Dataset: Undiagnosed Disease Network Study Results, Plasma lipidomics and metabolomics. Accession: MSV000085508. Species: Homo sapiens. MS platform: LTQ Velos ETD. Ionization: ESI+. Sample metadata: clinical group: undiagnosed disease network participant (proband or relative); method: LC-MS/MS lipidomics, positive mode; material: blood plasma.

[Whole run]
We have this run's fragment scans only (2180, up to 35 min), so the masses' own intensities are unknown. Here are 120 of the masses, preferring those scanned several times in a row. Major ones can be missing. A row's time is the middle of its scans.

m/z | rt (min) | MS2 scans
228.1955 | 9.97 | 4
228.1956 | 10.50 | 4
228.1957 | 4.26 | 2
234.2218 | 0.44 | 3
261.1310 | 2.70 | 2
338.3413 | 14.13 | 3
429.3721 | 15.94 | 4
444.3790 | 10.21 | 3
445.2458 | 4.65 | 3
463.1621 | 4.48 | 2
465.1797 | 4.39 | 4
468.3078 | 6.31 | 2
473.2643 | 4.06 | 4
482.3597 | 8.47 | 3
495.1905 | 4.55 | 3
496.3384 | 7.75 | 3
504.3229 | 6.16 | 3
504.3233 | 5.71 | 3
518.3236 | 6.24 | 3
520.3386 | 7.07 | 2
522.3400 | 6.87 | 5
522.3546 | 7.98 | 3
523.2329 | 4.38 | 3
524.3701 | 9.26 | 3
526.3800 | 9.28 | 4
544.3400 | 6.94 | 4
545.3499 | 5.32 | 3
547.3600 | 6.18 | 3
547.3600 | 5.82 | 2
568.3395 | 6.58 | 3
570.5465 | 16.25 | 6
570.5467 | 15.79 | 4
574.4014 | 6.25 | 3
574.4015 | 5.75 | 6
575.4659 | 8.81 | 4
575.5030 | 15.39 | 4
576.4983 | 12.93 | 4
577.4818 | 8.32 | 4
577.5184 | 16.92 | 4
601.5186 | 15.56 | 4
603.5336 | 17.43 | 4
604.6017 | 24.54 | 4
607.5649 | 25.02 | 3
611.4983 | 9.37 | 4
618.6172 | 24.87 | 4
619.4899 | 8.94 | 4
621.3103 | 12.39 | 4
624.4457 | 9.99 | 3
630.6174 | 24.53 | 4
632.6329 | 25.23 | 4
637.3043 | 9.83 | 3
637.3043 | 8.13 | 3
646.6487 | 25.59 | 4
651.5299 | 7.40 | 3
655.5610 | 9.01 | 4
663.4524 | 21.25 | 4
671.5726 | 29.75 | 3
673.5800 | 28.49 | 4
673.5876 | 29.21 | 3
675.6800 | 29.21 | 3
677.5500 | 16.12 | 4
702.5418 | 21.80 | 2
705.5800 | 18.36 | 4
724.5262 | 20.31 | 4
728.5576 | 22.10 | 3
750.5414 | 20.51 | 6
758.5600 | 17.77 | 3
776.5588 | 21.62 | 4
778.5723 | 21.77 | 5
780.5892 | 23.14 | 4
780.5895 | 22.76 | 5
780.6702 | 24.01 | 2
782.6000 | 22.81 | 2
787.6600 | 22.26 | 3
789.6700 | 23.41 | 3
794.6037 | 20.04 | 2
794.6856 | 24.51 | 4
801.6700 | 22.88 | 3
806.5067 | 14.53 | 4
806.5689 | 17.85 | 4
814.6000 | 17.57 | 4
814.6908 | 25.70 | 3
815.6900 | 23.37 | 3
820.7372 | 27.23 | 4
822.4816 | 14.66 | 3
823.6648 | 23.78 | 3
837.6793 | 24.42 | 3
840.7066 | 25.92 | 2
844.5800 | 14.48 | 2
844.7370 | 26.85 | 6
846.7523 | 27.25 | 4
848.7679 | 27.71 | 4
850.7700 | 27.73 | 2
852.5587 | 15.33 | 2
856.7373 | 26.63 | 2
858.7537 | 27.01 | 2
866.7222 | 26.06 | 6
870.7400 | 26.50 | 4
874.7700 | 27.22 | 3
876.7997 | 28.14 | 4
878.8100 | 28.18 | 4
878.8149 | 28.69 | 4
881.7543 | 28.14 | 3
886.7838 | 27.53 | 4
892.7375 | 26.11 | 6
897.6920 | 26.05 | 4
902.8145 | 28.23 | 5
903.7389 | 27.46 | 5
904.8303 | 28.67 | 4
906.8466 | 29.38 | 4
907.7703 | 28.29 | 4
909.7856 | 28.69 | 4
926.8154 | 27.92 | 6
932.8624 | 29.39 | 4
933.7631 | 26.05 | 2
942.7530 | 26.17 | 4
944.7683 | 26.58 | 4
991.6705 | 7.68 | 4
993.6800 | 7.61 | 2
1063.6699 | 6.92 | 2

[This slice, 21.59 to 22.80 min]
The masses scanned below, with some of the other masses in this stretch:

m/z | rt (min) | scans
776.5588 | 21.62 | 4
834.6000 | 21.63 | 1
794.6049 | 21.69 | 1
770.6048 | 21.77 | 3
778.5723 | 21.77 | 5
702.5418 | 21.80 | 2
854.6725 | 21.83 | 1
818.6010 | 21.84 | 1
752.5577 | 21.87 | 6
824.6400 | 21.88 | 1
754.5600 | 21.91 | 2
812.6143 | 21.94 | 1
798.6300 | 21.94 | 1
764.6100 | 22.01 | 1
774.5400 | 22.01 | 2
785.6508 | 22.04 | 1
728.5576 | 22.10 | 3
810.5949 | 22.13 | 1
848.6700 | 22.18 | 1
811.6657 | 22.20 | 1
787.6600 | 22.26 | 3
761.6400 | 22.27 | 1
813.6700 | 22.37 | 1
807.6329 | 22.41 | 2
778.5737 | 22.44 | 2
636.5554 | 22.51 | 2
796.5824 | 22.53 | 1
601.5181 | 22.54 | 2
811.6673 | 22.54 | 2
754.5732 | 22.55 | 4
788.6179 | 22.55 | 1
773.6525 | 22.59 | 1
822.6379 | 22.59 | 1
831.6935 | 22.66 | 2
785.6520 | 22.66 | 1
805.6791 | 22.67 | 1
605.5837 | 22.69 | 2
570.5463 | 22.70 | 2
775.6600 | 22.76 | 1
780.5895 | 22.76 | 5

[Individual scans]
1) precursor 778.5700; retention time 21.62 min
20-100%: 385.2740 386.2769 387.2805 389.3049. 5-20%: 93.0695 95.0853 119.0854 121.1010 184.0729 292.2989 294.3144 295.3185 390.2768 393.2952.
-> Tentative composition C45H81NO7P+. A better scan would help confirm this. Confidence 0.73.
Assigned peaks: 390.2768 C20H41NO4P+; 389.3049 C25H41O3+; 385.2740 C25H37O3+; 292.2989 C20H38N+; 184.0729 C5H15NO4P+; 121.1010 C9H13+; 119.0854 C9H11+; 95.0853 C7H11+; 93.0695 C7H9+

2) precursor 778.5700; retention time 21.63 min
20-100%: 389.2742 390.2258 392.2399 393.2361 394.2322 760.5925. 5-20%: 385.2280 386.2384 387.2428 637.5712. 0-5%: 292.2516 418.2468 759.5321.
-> Tentative composition C45H81NO7P+. A better scan would help confirm this.

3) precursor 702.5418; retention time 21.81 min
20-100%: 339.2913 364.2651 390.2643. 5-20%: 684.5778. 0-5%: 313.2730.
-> Ion formula C39H77NO7P+; adduct and structure open. A better scan would help confirm this.

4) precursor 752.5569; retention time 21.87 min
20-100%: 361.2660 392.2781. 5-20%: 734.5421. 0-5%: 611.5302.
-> Ion formula C43H79NO7P+; adduct and structure open. Confidence 0.94. Class: Glycerophospholipids.
Assigned peaks: 392.2781 C23H38NO4+

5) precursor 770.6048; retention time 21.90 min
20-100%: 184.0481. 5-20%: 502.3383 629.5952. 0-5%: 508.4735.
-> Tentative composition C44H85NO7P+.

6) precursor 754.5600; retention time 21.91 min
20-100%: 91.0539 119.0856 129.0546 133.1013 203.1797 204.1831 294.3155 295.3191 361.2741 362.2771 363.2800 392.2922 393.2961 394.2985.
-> Small ions: 133.1013 C10H13+, 129.0546 C6H9O3+, 119.0856 C9H11+, 91.0539 C7H7+. Often a marker: 91.0539 (benzyl or tropylium); isomers are possible. No confident formula. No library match.

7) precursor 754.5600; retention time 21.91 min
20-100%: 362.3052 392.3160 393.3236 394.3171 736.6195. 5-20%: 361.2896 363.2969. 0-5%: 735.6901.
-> Ranked ion formulas (unconfirmed): C46H76NO7+ 0.76. If right, neutral C46H75NO7, [M+H]+. Under C46H76NO7+: fragments: 394.3171 C20H44NO6+, 392.3160 C24H42NO3+, 362.3052 C23H40NO2+, 361.2896 C27H37+. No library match.

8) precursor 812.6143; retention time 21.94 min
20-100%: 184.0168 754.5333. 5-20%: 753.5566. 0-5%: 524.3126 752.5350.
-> Ion formula C46H87NO8P+; adduct and structure open. A better scan would help confirm this.

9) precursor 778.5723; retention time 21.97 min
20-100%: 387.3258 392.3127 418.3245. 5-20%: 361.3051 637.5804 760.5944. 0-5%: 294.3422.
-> Ion formula C45H81NO7P+; adduct and structure open. A better scan would help confirm this.

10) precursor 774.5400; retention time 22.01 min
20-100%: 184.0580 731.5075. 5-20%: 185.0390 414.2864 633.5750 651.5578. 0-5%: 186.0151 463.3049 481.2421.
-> Tentative composition C43H78NNaO7P+. A better scan would help confirm this. Some main peaks are unassigned, so the spectrum may be mixed.

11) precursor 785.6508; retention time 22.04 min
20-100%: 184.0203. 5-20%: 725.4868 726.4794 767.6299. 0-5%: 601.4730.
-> Tentative composition C45H90N2O6P+.

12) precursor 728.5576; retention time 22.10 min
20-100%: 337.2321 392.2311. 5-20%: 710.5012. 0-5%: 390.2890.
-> Tentatively the lipid PE 36:1 (C41H80NO8P, [M+H-H2O]+). Confidence 0.59.

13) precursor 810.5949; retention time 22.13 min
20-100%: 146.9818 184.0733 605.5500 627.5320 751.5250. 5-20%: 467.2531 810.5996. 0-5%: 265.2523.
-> Tentative composition C44H86NNaO8P+. A better scan would help confirm this. Confidence 0.88.
Assigned peaks: 810.5996 precursor; 751.5250 C41H77NaO8P+ loss of C3H9N; 627.5320 C39H72NaO4+; 605.5500 C39H73O4+; 467.2531 C23H41NaO6P+; 146.9818 C2H5NaO4P+

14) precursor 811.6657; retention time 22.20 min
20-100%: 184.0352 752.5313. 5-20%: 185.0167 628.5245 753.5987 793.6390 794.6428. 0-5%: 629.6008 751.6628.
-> Tentative composition C47H92N2O6P+. A better scan would help confirm this.

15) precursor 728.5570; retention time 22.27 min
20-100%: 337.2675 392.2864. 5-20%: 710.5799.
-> Tentative composition C41H79NO7P+. A better scan would help confirm this.

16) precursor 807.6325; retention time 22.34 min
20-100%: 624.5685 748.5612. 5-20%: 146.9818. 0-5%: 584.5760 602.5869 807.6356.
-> Tentatively the lipid SM 40:2;O2 (C45H89N2O6P, [M+Na]+). Confidence 0.51.
Assigned peaks: 807.6356 precursor; 748.5612 C42H80NNaO6P+ loss of C3H9N; 624.5685 C40H75NNaO2+; 146.9818 C2H5NaO4P+

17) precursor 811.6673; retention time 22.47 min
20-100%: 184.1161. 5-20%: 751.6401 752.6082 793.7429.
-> Tentative composition C47H92N2O6P+. A better scan would help confirm this. Some main peaks are unassigned, so the spectrum may be mixed.

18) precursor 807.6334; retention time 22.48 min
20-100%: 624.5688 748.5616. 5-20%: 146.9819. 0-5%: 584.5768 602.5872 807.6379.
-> Tentatively the lipid SM 40:2;O2 (C45H89N2O6P, [M+Na]+). Confidence 0.51.
Assigned peaks: 807.6379 precursor; 748.5616 C42H80NNaO6P+ loss of C3H9N; 624.5688 C40H75NNaO2+; 146.9819 C2H5NaO4P+

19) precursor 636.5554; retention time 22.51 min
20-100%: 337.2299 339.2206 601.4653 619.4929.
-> Ion formula C39H74NO5+; adduct and structure open. A better scan would help confirm this. Some main peaks are unassigned, so the spectrum may be mixed.

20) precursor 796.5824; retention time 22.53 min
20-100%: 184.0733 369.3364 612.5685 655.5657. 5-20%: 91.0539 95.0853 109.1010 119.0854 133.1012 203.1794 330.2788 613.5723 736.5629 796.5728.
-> Ion formula C45H83NO8P+; adduct and structure open. Confidence 0.99. Class: Glycerophospholipids.
Assigned peaks: 736.5629 C43H79NO6P+ loss of C2H4O2; 655.5657 C43H75O4+; 369.3364 C23H45O3+; 330.2788 C22H36NO+; 203.1794 C15H23+; 184.0733 C5H15NO4P+; 133.1012 C10H13+; 119.0854 C9H11+; 109.1010 C8H13+; 95.0853 C7H11+; 91.0539 C7H7+

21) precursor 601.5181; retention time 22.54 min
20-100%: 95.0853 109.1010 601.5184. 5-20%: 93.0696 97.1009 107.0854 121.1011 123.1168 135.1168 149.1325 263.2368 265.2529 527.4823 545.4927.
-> Tentative composition C39H69O4+. Confidence 0.85.
Assigned peaks: 601.5184 precursor; 545.4927 C36H65O3+ loss of C3H4O; 527.4823 C36H63O2+ loss of C3H6O2; 265.2529 C18H33O+; 263.2368 C18H31O+; 149.1325 C11H17+; 135.1168 C10H15+; 123.1168 C9H15+; 121.1011 C9H13+; 109.1010 C8H13+; 107.0854 C8H11+; 97.1009 C7H13+; 95.0853 C7H11+; 93.0696 C7H9+

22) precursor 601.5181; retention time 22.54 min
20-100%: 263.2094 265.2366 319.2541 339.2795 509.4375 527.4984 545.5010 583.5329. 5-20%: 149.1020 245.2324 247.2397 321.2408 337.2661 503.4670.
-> Tentative composition C39H69O4+. Some main peaks are unassigned, so the spectrum may be mixed.

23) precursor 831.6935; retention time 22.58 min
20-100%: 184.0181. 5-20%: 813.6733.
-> Tentative composition C47H96N2O7P+. A better scan would help confirm this.

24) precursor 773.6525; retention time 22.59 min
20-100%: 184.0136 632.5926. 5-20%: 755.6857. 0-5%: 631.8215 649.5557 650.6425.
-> Tentatively the lipid SM 39:1;O2 (C44H89N2O6P, [M+H]+). A better scan would help confirm this. Confidence 0.67.

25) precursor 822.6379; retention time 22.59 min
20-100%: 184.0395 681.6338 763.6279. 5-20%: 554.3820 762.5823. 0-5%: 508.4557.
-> Tentatively the lipid PC O-40:5 (C48H88NO7P, [M+H]+). A better scan would help confirm this. Confidence 0.52.
Assigned peaks: 184.0395 C11H6NO2+

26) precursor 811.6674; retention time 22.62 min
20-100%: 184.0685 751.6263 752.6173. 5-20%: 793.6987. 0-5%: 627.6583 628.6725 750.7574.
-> Tentative composition C47H92N2O6P+.

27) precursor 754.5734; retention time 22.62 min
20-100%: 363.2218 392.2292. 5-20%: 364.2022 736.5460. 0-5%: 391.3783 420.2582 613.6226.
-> Ion formula C43H81NO7P+; adduct and structure open. A better scan would help confirm this.

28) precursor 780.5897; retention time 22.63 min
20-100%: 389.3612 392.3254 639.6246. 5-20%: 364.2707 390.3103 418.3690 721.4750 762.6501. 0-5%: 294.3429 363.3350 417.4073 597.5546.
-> Tentative composition C45H83NO7P+.

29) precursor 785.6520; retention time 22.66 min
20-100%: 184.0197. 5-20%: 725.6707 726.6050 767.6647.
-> Tentative composition C45H90N2O6P+. A better scan would help confirm this.

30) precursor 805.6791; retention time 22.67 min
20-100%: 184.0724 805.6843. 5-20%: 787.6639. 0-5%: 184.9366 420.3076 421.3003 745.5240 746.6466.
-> Tentatively the lipid PC O-37:1 (C45H90NO7P, [M+NH4]+). Confidence 0.59.
Assigned peaks: 805.6843 precursor; 184.0724 C5H15NO4P+

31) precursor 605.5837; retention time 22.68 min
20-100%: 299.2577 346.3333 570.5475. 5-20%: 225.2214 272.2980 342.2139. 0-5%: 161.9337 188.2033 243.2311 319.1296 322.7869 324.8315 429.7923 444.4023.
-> Likely inorganic or metal-containing ion. A better scan would help confirm this. Confidence 0.78.

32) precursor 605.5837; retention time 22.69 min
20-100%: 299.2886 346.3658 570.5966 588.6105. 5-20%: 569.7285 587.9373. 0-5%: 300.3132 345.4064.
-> Likely inorganic or metal-containing ion. A better scan would help confirm this. Confidence 0.78.

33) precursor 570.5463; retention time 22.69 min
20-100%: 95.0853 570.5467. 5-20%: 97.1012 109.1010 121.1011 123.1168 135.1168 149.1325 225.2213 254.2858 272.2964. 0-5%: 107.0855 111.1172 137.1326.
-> Small ions: 149.1325 C11H17+, 137.1326 C10H17+, 135.1168 C10H15+, 123.1168 C9H15+, 121.1011 C9H13+, 111.1172 C8H15+, 109.1010 C8H13+, 107.0855 C8H11+, 97.1012 C7H13+, 95.0853 C7H11+. No confident formula. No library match.

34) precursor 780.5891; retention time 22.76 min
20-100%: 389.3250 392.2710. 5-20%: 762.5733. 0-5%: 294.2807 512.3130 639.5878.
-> Tentative composition C45H83NO7P+. Confidence 0.55.

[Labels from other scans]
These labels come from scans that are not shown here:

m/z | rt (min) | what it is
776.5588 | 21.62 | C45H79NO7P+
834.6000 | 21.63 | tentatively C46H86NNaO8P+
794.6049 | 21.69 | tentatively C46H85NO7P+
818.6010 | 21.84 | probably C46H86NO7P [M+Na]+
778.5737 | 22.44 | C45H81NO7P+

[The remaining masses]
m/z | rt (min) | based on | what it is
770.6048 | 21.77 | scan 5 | tentatively C44H85NO7P+
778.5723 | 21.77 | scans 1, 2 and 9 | tentatively C45H81NO7P+
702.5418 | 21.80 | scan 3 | probably C39H77NO7P+
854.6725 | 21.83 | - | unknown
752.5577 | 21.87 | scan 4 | C43H79NO7P+
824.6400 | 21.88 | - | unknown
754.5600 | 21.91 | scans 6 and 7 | unknown
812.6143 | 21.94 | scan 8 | probably C46H87NO8P+
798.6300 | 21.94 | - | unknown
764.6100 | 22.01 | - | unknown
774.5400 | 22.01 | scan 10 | tentatively C43H78NNaO7P+ (the spectrum may be mixed)
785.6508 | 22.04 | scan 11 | tentatively C45H90N2O6P+
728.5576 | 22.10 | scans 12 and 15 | tentatively PE 36:1, C41H80NO8P [M+H-H2O]+
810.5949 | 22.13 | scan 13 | tentatively C44H86NNaO8P+
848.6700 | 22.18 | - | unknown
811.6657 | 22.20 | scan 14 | tentatively C47H92N2O6P+
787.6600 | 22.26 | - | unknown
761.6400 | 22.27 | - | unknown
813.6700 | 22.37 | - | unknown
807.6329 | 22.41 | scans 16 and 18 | tentatively SM 40:2;O2, C45H89N2O6P [M+Na]+
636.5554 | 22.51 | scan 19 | probably C39H74NO5+ (the spectrum may be mixed)
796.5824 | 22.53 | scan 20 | C45H83NO8P+
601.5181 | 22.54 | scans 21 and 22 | tentatively C39H69O4+
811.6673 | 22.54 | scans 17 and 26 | tentatively C47H92N2O6P+ (the spectrum may be mixed)
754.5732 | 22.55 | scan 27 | probably C43H81NO7P+
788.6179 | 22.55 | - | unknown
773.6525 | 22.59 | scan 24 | tentatively SM 39:1;O2, C44H89N2O6P [M+H]+
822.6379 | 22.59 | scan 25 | tentatively PC O-40:5, C48H88NO7P [M+H]+
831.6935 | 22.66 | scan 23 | tentatively C47H96N2O7P+
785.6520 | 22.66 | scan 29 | tentatively C45H90N2O6P+
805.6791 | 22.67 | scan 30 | tentatively PC O-37:1, C45H90NO7P [M+NH4]+
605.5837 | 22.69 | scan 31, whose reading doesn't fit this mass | unknown
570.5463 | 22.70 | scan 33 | unknown
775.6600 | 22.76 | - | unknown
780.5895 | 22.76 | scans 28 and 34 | tentatively C45H83NO7P+